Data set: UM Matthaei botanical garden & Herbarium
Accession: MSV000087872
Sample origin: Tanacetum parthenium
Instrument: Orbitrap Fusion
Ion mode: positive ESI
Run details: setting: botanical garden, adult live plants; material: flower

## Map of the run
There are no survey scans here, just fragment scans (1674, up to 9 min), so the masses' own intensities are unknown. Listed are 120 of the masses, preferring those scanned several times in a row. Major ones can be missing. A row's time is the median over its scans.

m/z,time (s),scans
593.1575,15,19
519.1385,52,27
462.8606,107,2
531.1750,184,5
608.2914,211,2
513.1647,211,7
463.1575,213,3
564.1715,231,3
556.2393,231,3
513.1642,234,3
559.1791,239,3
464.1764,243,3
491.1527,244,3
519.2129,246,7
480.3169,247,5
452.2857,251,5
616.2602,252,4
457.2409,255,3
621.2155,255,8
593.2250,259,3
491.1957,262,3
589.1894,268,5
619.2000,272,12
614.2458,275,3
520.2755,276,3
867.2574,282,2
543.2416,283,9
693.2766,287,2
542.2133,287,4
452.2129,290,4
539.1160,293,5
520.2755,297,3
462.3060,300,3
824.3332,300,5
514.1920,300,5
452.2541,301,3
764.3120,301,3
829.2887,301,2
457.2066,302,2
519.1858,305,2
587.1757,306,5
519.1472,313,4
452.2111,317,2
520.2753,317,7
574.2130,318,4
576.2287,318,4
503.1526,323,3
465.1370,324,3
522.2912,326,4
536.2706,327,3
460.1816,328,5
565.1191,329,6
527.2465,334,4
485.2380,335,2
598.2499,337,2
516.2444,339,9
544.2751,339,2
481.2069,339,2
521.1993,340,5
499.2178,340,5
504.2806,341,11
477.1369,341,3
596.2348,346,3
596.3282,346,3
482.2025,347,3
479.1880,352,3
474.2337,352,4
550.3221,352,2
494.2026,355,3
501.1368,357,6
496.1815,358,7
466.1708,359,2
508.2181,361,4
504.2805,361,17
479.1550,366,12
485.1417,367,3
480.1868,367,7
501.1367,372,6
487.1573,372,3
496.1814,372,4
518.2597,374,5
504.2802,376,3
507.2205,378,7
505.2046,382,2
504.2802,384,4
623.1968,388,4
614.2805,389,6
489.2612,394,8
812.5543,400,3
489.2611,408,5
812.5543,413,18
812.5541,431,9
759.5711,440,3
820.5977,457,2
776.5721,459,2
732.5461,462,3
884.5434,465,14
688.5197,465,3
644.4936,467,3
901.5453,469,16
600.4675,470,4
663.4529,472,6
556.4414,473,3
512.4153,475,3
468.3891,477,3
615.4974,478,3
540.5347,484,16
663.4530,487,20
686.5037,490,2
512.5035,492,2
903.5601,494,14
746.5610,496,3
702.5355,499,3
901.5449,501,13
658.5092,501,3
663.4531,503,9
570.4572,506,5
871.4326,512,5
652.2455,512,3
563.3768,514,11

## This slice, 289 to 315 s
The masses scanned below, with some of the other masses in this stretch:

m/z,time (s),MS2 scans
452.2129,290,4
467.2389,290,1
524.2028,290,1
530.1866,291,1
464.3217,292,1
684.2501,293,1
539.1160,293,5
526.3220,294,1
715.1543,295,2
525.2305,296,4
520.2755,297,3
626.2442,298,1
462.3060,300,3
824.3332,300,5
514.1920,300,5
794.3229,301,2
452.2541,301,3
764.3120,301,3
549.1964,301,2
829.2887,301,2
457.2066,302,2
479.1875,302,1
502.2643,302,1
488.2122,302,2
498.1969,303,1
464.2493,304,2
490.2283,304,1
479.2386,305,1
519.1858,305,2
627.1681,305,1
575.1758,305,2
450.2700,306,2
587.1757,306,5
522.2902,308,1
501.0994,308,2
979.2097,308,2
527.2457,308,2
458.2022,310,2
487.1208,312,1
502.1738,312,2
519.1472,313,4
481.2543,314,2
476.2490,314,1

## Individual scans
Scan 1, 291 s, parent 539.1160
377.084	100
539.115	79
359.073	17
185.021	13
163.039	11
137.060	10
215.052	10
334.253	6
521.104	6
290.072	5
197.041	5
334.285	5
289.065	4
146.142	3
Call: Tentative: Isochlorogenic acid A (C25H24O12, [M+Na]+), C(=Cc1ccc(O)c(O)c1)C(=O)OC1CC(O)(C(=O)O)CC(OC(=O)C=Cc2ccc(O)c(O)c2)C1O, or a close isomer. (Organic oxygen compounds / Organooxygen compounds).
Fragment ions: 163.039: C9H7O3+ | 185.021: C9H6NaO3+ | 215.052: C7H12NaO6+ | 359.073: C16H16NaO8+ | 377.084: C16H18NaO9+ | 521.104: C25H22NaO11+ (H2O lost) | 539.115: C25H24NaO12+ precursor

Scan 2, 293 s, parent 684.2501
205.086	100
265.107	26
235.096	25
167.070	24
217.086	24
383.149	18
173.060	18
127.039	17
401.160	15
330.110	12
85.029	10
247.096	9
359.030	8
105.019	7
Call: C31H42NO16+; most likely C31H38O16 as [M+NH4]+. No structure assigned. Class: Lignan glycosides.
Fragment ions: 85.029: C4H5O2+ | 105.019: C3H5O4+ | 127.039: C6H7O3+ | 167.070: C9H11O3+ | 173.060: C11H9O2+ | 205.086: C12H13O3+ | 217.086: C13H13O3+ | 235.096: C13H15O4+ | 247.096: C14H15O4+ | 265.107: C14H17O5+ | 330.110: C18H18O6+• | 383.149: C22H23O6+ | 401.160: C22H25O7+
Possible structures for C31H38O16 [M+NH4]+ (probability): COc1cc(C2OCC3C(c4cc(OC)c(OC5OC(COC(=O)CC(=O)O)C(O)C(O)C5O)c(OC)c4)OCC23)cc(OC)c1O (in silico): 22% | not listed: 78%

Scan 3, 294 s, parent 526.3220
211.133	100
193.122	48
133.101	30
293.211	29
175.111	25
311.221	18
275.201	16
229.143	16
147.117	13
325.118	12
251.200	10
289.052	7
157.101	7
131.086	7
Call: C24H48NO11+; most likely C24H44O11 as [M+NH4]+. No structure assigned.
Fragment ions: 131.086: C10H11+ | 133.101: C10H13+ | 147.117: C11H15+ | 157.101: C12H13+ | 175.111: C12H15O+ | 193.122: C12H17O2+ | 211.133: C12H19O3+ | 229.143: C12H21O4+ | 251.200: C16H27O2+ | 275.201: C18H27O2+

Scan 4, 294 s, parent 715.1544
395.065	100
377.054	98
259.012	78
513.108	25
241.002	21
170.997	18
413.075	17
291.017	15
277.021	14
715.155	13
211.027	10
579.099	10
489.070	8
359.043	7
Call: Formula candidates: C30H35O18S+, score 0.13.

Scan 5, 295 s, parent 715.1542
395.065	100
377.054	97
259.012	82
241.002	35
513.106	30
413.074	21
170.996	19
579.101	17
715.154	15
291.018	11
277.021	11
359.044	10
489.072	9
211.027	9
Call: Formula candidates: C30H35O18S+, score 0.13.

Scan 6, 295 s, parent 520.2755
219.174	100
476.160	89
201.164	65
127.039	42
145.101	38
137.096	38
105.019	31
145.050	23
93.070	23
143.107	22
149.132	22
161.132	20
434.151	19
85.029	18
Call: C24H42NO11+; most likely C24H38O11 as [M+NH4]+. No structure assigned.
Fragment ions: 85.029: C4H5O2+ | 93.070: C7H9+ | 105.019: C3H5O4+ | 127.039: C6H7O3+ | 137.096: C9H13O+ | 143.107: C8H15O2+ | 145.050: C6H9O4+ | 145.101: C11H13+ | 149.132: C11H17+ | 161.132: C12H17+ | 201.164: C15H21+ | 219.174: C15H23O+

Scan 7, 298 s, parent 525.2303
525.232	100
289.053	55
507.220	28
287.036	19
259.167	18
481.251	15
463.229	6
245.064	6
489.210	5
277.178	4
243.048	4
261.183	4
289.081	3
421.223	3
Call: C24H38NaO11+; most likely C24H38O11 as [M+Na]+. No structure assigned.
Fragment ions: 243.048: C8H12NaO7+ | 245.064: C8H14NaO7+ | 259.167: C15H24NaO2+ | 261.183: C15H26NaO2+ | 277.178: C15H26NaO3+ | 287.036: C9H12NaO9+ | 289.053: C9H14NaO9+ | 421.223: C23H33O7+ | 463.229: C23H36NaO8+ (CH2O3 lost) | 507.220: C24H36NaO10+ (H2O lost) | 525.232: C24H38NaO11+ precursor

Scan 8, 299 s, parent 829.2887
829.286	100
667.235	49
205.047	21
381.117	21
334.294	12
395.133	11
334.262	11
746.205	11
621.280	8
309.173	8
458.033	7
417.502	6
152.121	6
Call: Ion formula probably C39H50NaO18+. This scan alone may not settle the call.
Fragment ions: 205.047: C9H10NaO4+ | 667.235: C33H40NaO13+ | 746.205: C33H39NaO18+• | 829.286: C39H50NaO18+ precursor
Possible structures for C39H50O18 [M+Na]+ (probability): COc1cc(C2OCC3C(c4cc(OC)c(OC(CO)C(O)c5cc(OC)c(OC6OC(CO)C(O)C(O)C6O)c(OC)c5)c(OC)c4)OCC23)cc(OC)c1O: 6% | COc1cc(C(O)C(COC2OC(CO)C(O)C(O)C2O)Oc2c(OC)cc(C3OCC4C(c5cc(OC)c(O)c(OC)c5)OCC34)cc2OC)cc(OC)c1O (in silico): 3% | COc1ccc(-c2oc3c(CC=C(C)C)c(OC4OC(CO)C(O)C(O)C4O)cc(O)c3c(=O)c2OC2CC(C)C(O)C(O)C2OC2OCC(O)C(O)C2O)cc1: 3% | not listed: 88%

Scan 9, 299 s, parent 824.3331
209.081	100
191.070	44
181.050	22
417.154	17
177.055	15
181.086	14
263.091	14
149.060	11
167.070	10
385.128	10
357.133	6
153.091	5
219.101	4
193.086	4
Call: C39H54NO18+; most likely C39H50O18 as [M+NH4]+. No structure assigned. Class: Lignan glycosides.
Fragment ions: 149.060: C9H9O2+ | 153.091: C9H13O2+ | 167.070: C9H11O3+ | 177.055: C10H9O3+ | 181.050: C9H9O4+ | 181.086: C10H13O3+ | 191.070: C11H11O3+ | 209.081: C11H13O4+ | 219.101: C13H15O3+ | 263.091: C14H15O5+ | 357.133: C20H21O6+ | 385.128: C21H21O7+ | 417.154: C22H25O8+
Possible structures for C39H50O18 [M+NH4]+ (probability): COc1cc(C2OCC3C(c4cc(OC)c(OC(CO)C(O)c5cc(OC)c(OC6OC(CO)C(O)C(O)C6O)c(OC)c5)c(OC)c4)OCC23)cc(OC)c1O: 9% | COc1cc(C(O)C(CO)Oc2c(OC)cc(C3OCC4C(c5cc(OC)c(OC6OC(CO)C(O)C(O)C6O)c(OC)c5)OCC34)cc2OC)cc(OC)c1O: 7% | not listed: 84%

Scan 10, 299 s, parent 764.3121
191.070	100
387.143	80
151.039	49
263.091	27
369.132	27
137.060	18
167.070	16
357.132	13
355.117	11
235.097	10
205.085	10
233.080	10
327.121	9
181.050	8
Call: [M+NH4]+ of C37H46O16; a weak lead is COc1cc(C2OC(c3cc(OC)c(OC(CO)C(O)c4ccc(OC5OC(CO)C(O)C(O)C5O)c(OC)c4)c(OC)c3)C3COCC23)ccc1O or something close to it. Class: Lignan glycosides.
Fragment ions: 137.060: C8H9O2+ | 151.039: C8H7O3+ | 167.070: C9H11O3+ | 181.050: C9H9O4+ | 191.070: C11H11O3+ | 205.085: C12H13O3+ | 235.097: C13H15O4+ | 263.091: C14H15O5+ | 355.117: C20H19O6+ | 357.132: C20H21O6+ | 369.132: C21H21O6+ | 387.143: C21H23O7+

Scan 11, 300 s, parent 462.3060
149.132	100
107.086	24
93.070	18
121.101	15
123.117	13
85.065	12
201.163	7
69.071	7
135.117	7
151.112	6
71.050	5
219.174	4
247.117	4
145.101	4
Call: C23H44NO8+; most likely C23H40O8 as [M+NH4]+. No structure assigned.
Fragment ions: 69.071: C5H9+ | 71.050: C4H7O+ | 85.065: C5H9O+ | 93.070: C7H9+ | 107.086: C8H11+ | 121.101: C9H13+ | 123.117: C9H15+ | 135.117: C10H15+ | 149.132: C11H17+ | 151.112: C10H15O+ | 201.163: C15H21+

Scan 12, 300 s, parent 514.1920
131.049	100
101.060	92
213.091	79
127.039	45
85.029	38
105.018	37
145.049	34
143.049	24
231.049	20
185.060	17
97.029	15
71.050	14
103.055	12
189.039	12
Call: C23H32NO12+; most likely C23H28O12 as [M+NH4]+. No structure assigned.
Fragment ions: 71.050: C4H7O+ | 85.029: C4H5O2+ | 97.029: C5H5O2+ | 101.060: C5H9O2+ | 103.055: C8H7+ | 105.018: C3H5O4+ | 127.039: C6H7O3+ | 131.049: C9H7O+ | 143.049: C10H7O+ | 145.049: C6H9O4+ | 185.060: C12H9O2+ | 189.039: C7H9O6+ | 213.091: C14H13O2+ | 231.049: C9H11O7+

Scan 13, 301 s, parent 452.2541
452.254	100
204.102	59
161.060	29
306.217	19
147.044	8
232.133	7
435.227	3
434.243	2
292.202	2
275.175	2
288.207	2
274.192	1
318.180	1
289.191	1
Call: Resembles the [M+H]+ spectrum of Coumaroyl,Caffeoyl-spermidine (O=C(C=Cc1ccc(O)c(O)c1)NCCCCNCCCNC(=O)C=Cc1ccc(O)cc1, m/z 454.2336); the precursor differs by +CH2 -O. Likely C26H33N3O4, observed as [M+H]+. The scaffold is a hypothesis.
Fragment ions: 147.044: C9H7O2+ | 161.060: C10H9O2+ | 204.102: C12H14NO2+ | 232.133: C14H18NO2+ | 275.175: C16H23N2O2+ | 292.202: C16H26N3O2+ | 306.217: C17H28N3O2+ | 452.254: C26H34N3O4+ precursor

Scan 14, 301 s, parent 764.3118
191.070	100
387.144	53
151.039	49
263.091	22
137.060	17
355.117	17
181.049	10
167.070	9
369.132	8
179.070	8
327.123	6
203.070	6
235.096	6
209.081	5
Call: [M+NH4]+ of C37H46O16; a weak lead is COc1cc(C2OC(c3cc(OC)c(OC(CO)C(O)c4ccc(OC5OC(CO)C(O)C(O)C5O)c(OC)c4)c(OC)c3)C3COCC23)ccc1O or something close to it. Class: Lignan glycosides.
Fragment ions: 137.060: C8H9O2+ | 151.039: C8H7O3+ | 167.070: C9H11O3+ | 179.070: C10H11O3+ | 181.049: C9H9O4+ | 191.070: C11H11O3+ | 203.070: C12H11O3+ | 209.081: C11H13O4+ | 235.096: C13H15O4+ | 263.091: C14H15O5+ | 327.123: C19H19O5+ | 355.117: C20H19O6+ | 369.132: C21H21O6+ | 387.144: C21H23O7+

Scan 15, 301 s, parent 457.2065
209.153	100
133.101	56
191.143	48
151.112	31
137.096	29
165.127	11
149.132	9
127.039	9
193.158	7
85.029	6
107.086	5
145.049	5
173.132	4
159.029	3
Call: The ion is C22H33O10+. Class: Fatty Acyls.
Fragment ions: 85.029: C4H5O2+ | 107.086: C8H11+ | 127.039: C6H7O3+ | 133.101: C10H13+ | 137.096: C9H13O+ | 145.049: C6H9O4+ | 149.132: C11H17+ | 151.112: C10H15O+ | 165.127: C11H17O+ | 173.132: C13H17+ | 191.143: C13H19O+ | 193.158: C13H21O+ | 209.153: C13H21O2+

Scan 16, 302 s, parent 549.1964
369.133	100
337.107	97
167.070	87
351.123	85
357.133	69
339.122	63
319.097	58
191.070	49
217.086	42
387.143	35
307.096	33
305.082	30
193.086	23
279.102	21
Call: [M+H]+ of C27H32O12; a weak lead is COc1cc(C2Oc3c(OC)cc(C=CC=O)cc3C2COC2OC(CO)C(O)C(O)C2O)cc(OC)c1O or something close to it. Class: 2-arylbenzofuran flavonoids.
Fragment ions: 167.070: C9H11O3+ | 191.070: C11H11O3+ | 193.086: C11H13O3+ | 217.086: C13H13O3+ | 279.102: C18H15O3+ | 307.096: C19H15O4+ | 337.107: C20H17O5+ | 339.122: C20H19O5+ | 351.123: C21H19O5+ | 357.133: C20H21O6+ | 369.133: C21H21O6+ | 387.143: C21H23O7+
Possible structures for C27H32O12 [M+H]+ (probability): COc1cc(C2Oc3c(OC)cc(C=CC=O)cc3C2COC2OC(CO)C(O)C(O)C2O)cc(OC)c1O: 27% | not listed: 73%

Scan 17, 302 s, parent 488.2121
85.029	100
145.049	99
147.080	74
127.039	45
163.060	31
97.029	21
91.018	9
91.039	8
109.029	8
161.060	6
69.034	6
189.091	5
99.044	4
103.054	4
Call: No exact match. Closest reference: 2-(hydroxymethyl)-6-[[3,4,5-trihydroxy-6-(4-prop-2-enylphenoxy)oxan-2-yl]methoxy]oxane-3,4,5-triol, C=CCc1ccc(OC2OC(COC3OC(CO)C(O)C(O)C3O)C(O)C(O)C2O)cc1 ([M+NH4]+ 476.2126), shifted by +12.0000 (+C). Ion C22H34NO11+, neutral C22H30O11. The scaffold is a hypothesis.
Fragment ions: 69.034: C4H5O+ | 85.029: C4H5O2+ | 91.039: C3H7O3+ | 97.029: C5H5O2+ | 99.044: C5H7O2+ | 109.029: C6H5O2+ | 127.039: C6H7O3+ | 145.049: C6H9O4+ | 147.080: C10H11O+ | 163.060: C6H11O5+

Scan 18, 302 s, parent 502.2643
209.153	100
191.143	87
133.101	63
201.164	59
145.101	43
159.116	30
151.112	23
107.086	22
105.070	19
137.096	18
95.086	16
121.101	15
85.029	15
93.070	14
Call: C24H40NO10+; most likely C24H36O10 as [M+NH4]+. No structure assigned.
Fragment ions: 85.029: C4H5O2+ | 93.070: C7H9+ | 95.086: C7H11+ | 105.070: C8H9+ | 107.086: C8H11+ | 121.101: C9H13+ | 133.101: C10H13+ | 137.096: C9H13O+ | 145.101: C11H13+ | 151.112: C10H15O+ | 159.116: C12H15+ | 191.143: C13H19O+ | 201.164: C15H21+ | 209.153: C13H21O2+

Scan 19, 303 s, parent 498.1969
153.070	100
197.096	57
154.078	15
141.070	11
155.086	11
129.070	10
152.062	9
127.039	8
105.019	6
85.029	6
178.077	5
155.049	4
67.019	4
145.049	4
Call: C23H32NO11+; most likely C23H28O11 as [M+NH4]+. No structure assigned.
Fragment ions: 85.029: C4H5O2+ | 105.019: C3H5O4+ | 127.039: C6H7O3+ | 129.070: C10H9+ | 141.070: C11H9+ | 153.070: C12H9+ | 154.078: C12H10+• | 155.086: C12H11+ | 197.096: C14H13O+

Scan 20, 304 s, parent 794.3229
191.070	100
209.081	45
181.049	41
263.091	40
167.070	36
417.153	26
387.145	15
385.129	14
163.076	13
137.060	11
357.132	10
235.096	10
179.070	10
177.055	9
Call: C38H52NO17+; most likely C38H48O17 as [M+NH4]+. No structure assigned. Class: Lignan glycosides.
Fragment ions: 137.060: C8H9O2+ | 163.076: C10H11O2+ | 167.070: C9H11O3+ | 177.055: C10H9O3+ | 179.070: C10H11O3+ | 181.049: C9H9O4+ | 191.070: C11H11O3+ | 209.081: C11H13O4+ | 235.096: C13H15O4+ | 263.091: C14H15O5+ | 357.132: C20H21O6+ | 385.129: C21H21O7+ | 387.145: C21H23O7+ | 417.153: C22H25O8+

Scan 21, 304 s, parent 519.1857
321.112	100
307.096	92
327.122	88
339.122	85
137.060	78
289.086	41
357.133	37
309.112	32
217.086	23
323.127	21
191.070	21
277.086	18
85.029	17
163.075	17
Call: The ion is C26H31O11+.
Fragment ions: 85.029: C4H5O2+ | 137.060: C8H9O2+ | 163.075: C10H11O2+ | 191.070: C11H11O3+ | 217.086: C13H13O3+ | 277.086: C18H13O3+ | 307.096: C19H15O4+ | 309.112: C19H17O4+ | 321.112: C20H17O4+ | 323.127: C20H19O4+ | 327.122: C19H19O5+ | 339.122: C20H19O5+ | 357.133: C20H21O6+

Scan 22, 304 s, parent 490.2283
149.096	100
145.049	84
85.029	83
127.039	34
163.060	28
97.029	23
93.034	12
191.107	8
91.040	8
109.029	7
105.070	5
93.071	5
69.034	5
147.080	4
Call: Level 3: related to the [M+NH4]+ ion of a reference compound, C=CCc1ccc(OC2OC(COC3OC(CO)C(O)C(O)C3O)C(O)C(O)C2O)c(O)c1, with +CH2 -O (-1.9793 Da). So [M+NH4]+ of C22H32O11. The scaffold is a hypothesis.
Fragment ions: 69.034: C4H5O+ | 85.029: C4H5O2+ | 91.040: C3H7O3+ | 97.029: C5H5O2+ | 105.070: C8H9+ | 109.029: C6H5O2+ | 127.039: C6H7O3+ | 145.049: C6H9O4+ | 149.096: C10H13O+ | 163.060: C6H11O5+

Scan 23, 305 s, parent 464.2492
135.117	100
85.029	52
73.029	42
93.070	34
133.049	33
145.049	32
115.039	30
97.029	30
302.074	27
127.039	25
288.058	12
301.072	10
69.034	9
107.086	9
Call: C21H38NO10+; most likely C21H34O10 as [M+NH4]+. No structure assigned. Class: Prenol lipids.
Fragment ions: 69.034: C4H5O+ | 73.029: C3H5O2+ | 85.029: C4H5O2+ | 93.070: C7H9+ | 97.029: C5H5O2+ | 107.086: C8H11+ | 115.039: C5H7O3+ | 127.039: C6H7O3+ | 133.049: C5H9O4+ | 135.117: C10H15+ | 145.049: C6H9O4+
Possible structures for C21H34O10 [M+NH4]+ (probability): CC1(C)C2CC=C(COC3OC(COC4OCC(O)(CO)C4O)C(O)C(O)C3O)C1C2: 7% | CC1(C)C2CC=C(COC3OC(COC4OC(CO)C(O)C4O)C(O)C(O)C3O)C1C2: 6% | CC1(C)C2C=C(COC3OC(COC4OCC(O)(CO)C4O)C(O)C(O)C3O)CC1C2: 6% | CC1(C)C2CC=C(COC3OC(COC4OCC(O)C(O)C4O)C(O)C(O)C3O)C1C2: 5% | not listed: 76%

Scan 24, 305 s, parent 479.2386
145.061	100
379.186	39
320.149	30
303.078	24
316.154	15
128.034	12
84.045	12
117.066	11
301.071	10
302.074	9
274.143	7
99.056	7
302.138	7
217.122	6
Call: Ion formula probably C24H35N2O8+.
Fragment ions: 84.045: C4H6NO+ | 99.056: C4H7N2O+ | 117.066: C4H9N2O2+ | 128.034: C5H6NO3+ | 145.061: C5H9N2O3+ | 217.122: C14H17O2+ | 274.143: C16H20NO3+ | 302.138: C17H20NO4+ | 316.154: C18H22NO4+ | 320.149: C17H22NO5+ | 379.186: C19H27N2O6+

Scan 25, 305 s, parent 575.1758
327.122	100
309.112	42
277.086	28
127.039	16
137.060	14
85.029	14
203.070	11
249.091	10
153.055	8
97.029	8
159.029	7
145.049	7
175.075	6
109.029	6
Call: Ion formula probably C28H31O13+.
Fragment ions: 85.029: C4H5O2+ | 97.029: C5H5O2+ | 109.029: C6H5O2+ | 127.039: C6H7O3+ | 137.060: C8H9O2+ | 145.049: C6H9O4+ | 153.055: C8H9O3+ | 159.029: C6H7O5+ | 175.075: C11H11O2+ | 203.070: C12H11O3+ | 249.091: C17H13O2+ | 277.086: C18H13O3+ | 309.112: C19H17O4+ | 327.122: C19H19O5+

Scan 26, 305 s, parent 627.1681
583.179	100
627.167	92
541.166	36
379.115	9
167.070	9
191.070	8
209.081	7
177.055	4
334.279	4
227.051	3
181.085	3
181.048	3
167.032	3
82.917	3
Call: C29H32NaO14+; most likely C29H32O14 as [M+Na]+. No structure assigned.
Fragment ions: 167.070: C9H11O3+ | 191.070: C11H11O3+ | 209.081: C11H13O4+ | 379.115: C20H20NaO6+ | 541.166: C26H30NaO11+ (C3H2O3 lost) | 583.179: C28H32NaO12+ (CO2 lost) | 627.167: C29H32NaO14+ precursor
Possible structures for C29H32O14 [M+Na]+ (probability): CC(C)=CCc1c(OC2OC(COC(=O)CC(=O)O)C(O)C(O)C2O)cc(O)c2c1OC(c1ccc(O)cc1)C(O)C2=O: 21% | COc1cc(C2OCC3C(c4ccc5c(c4)OCO5)OCC23)ccc1OC1OC(COC(=O)CC(=O)O)C(O)C(O)C1O (in silico): 3% | not listed: 76%

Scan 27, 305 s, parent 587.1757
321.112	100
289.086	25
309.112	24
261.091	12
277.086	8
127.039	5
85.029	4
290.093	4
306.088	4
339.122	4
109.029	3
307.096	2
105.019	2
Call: The ion is C29H31O13+.
Fragment ions: 85.029: C4H5O2+ | 127.039: C6H7O3+ | 261.091: C18H13O2+ | 277.086: C18H13O3+ | 289.086: C19H13O3+ | 309.112: C19H17O4+ | 321.112: C20H17O4+

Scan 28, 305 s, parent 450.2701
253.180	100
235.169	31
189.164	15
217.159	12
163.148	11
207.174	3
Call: C21H40NO9+; most likely C21H36O9 as [M+NH4]+. No structure assigned.
Fragment ions: 163.148: C12H19+ | 189.164: C14H21+ | 217.159: C15H21O+ | 235.169: C15H23O2+ | 253.180: C15H25O3+

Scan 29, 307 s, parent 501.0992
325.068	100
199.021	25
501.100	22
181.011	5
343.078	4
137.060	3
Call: C22H22NaO12+; most likely C22H22O12 as [M+Na]+. No structure assigned. Class: Flavonoids.
Fragment ions: 181.011: C6H6NaO5+ | 199.021: C6H8NaO6+ | 325.068: C16H14NaO6+ | 343.078: C16H16NaO7+ | 501.100: C22H22NaO12+ precursor
Possible structures for C22H22O12 [M+Na]+ (probability): Hesperetin 3'-O-glucuronide, COc1ccc(C2CC(=O)c3c(O)cc(O)cc3O2)cc1OC1OC(C(=O)O)C(O)C(O)C1O: 13% | Hesperetin 7-O-glucuronide, COc1ccc(C2CC(=O)c3c(O)cc(OC4OC(C(=O)O)C(O)C(O)C4O)cc3O2)cc1O: 11% | not listed: 76%

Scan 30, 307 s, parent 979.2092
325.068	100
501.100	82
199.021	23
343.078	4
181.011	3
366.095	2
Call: Appears at about the same time as scan 29, and together they fit one molecule, C22H22O12, as [M+Na]+ there and [2M+Na]+ here. The ion is then C44H44NaO24+.
Fragment ions: 199.021: C6H8NaO6+ | 325.068: C16H14NaO6+

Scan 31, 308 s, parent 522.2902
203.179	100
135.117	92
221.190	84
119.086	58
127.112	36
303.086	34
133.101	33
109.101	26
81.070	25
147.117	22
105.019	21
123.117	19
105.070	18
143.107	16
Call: C24H44NO11+; most likely C24H40O11 as [M+NH4]+. No structure assigned.
Fragment ions: 81.070: C6H9+ | 105.019: C3H5O4+ | 105.070: C8H9+ | 109.101: C8H13+ | 119.086: C9H11+ | 123.117: C9H15+ | 127.112: C8H15O+ | 133.101: C10H13+ | 135.117: C10H15+ | 143.107: C8H15O2+ | 147.117: C11H15+ | 203.179: C15H23+ | 221.190: C15H25O+

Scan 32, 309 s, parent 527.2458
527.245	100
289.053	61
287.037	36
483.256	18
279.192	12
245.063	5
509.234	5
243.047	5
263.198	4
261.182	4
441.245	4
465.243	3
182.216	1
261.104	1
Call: Appears at about the same time as scan 31, and together they fit one molecule, C24H40O11, as [M+NH4]+ there and [M+Na]+ here. That would make the ion C24H40NaO11+.
Fragment ions: 243.047: C8H12NaO7+ | 245.063: C8H14NaO7+ | 261.182: C15H26NaO2+ | 263.198: C15H28NaO2+ | 279.192: C15H28NaO3+ | 287.037: C9H12NaO9+ | 289.053: C9H14NaO9+ | 441.245: C21H38NaO8+ (C3H2O3 lost) | 483.256: C23H40NaO9+ (CO2 lost) | 509.234: C24H38NaO10+ (H2O lost) | 527.245: C24H40NaO11+ precursor

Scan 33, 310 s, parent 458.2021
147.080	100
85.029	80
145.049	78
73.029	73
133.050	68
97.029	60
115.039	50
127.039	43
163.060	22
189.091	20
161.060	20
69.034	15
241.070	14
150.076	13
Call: C21H32NO10+; most likely C21H28O10 as [M+NH4]+. No structure assigned.
Fragment ions: 69.034: C4H5O+ | 73.029: C3H5O2+ | 85.029: C4H5O2+ | 97.029: C5H5O2+ | 115.039: C5H7O3+ | 127.039: C6H7O3+ | 133.050: C5H9O4+ | 145.049: C6H9O4+ | 147.080: C10H11O+ | 150.076: C5H12NO4+ | 161.060: C10H9O2+ | 163.060: C6H11O5+ | 189.091: C12H13O2+ | 241.070: C11H13O6+

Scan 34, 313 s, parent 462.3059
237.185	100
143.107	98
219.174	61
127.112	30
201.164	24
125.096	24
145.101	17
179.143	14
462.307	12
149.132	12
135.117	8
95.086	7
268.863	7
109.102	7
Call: C23H44NO8+; most likely C23H40O8 as [M+NH4]+. No structure assigned. This scan alone may not settle the call.
Fragment ions: 95.086: C7H11+ | 109.102: C8H13+ | 125.096: C8H13O+ | 127.112: C8H15O+ | 135.117: C10H15+ | 143.107: C8H15O2+ | 145.101: C11H13+ | 149.132: C11H17+ | 179.143: C12H19O+ | 201.164: C15H21+ | 219.174: C15H23O+ | 237.185: C15H25O2+ | 462.307: C23H44NO8+ precursor

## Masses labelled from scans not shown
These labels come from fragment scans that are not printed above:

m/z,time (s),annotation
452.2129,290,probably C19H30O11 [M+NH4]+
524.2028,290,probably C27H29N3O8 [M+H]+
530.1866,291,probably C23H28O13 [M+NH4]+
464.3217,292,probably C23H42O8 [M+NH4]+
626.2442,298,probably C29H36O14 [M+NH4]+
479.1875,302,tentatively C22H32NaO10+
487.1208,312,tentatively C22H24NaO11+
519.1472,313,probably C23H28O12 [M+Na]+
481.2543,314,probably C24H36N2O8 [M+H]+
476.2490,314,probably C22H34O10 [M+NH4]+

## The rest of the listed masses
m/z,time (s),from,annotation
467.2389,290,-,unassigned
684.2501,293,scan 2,probably C31H38O16 [M+NH4]+
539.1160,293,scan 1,"tentatively Isochlorogenic acid A or an isomer, C25H24O12 [M+Na]+"
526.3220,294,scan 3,probably C24H44O11 [M+NH4]+
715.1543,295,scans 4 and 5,unassigned
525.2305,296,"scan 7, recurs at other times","probably C24H38O11 [M+Na]+ (perhaps background, or a peak's tail)"
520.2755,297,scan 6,probably C24H38O11 [M+NH4]+
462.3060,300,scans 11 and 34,probably C23H40O8 [M+NH4]+
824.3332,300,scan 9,probably C39H50O18 [M+NH4]+
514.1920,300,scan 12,probably C23H28O12 [M+NH4]+
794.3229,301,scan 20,probably C38H48O17 [M+NH4]+
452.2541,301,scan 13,probably C26H33N3O4 [M+H]+
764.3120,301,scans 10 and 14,"tentatively COc1cc(C2OC(c3cc(OC)c(OC(CO)C(O)c4ccc(OC5OC(CO)C(O)C(O)C5O)c(OC)c4)c(OC)c3)C3COCC23)ccc1O or an isomer, C37H46O16 [M+NH4]+"
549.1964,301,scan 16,"tentatively COc1cc(C2Oc3c(OC)cc(C=CC=O)cc3C2COC2OC(CO)C(O)C(O)C2O)cc(OC)c1O or an isomer, C27H32O12 [M+H]+"
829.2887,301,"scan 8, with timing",probably [M+Na]+ of the molecule that gives 824.3332 (C39H50O18)
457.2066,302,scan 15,C22H33O10+
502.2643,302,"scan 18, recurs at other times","probably C24H36O10 [M+NH4]+ (perhaps background, or a peak's tail)"
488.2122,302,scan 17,probably C22H30O11 [M+NH4]+
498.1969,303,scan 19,probably C23H28O11 [M+NH4]+
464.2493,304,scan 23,probably C21H34O10 [M+NH4]+
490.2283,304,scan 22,probably C22H32O11 [M+NH4]+
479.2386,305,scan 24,tentatively C24H35N2O8+
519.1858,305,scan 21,C26H31O11+
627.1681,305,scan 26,probably C29H32O14 [M+Na]+
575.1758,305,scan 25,tentatively C28H31O13+
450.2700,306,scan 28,probably C21H36O9 [M+NH4]+
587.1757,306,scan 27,C29H31O13+
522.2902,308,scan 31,probably C24H40O11 [M+NH4]+
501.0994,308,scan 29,probably C22H22O12 [M+Na]+
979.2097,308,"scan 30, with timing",probably [2M+Na]+ of the molecule that gives 501.0994 (C22H22O12)
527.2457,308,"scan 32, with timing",probably [M+Na]+ of the molecule that gives 522.2902 (C24H40O11)
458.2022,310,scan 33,probably C21H28O10 [M+NH4]+
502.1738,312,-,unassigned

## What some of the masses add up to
- At 300 s, 2 masses probably come from one molecule, C39H50O18: 824.3332 [M+NH4]+ and 829.2887 [M+Na]+.
- At 308 s, 2 masses probably come from one molecule, C24H40O11: 522.2902 [M+NH4]+ and 527.2457 [M+Na]+.
- At 308 s, 2 masses probably come from one molecule, C22H22O12: 501.0994 [M+Na]+ and 979.2097 [2M+Na]+.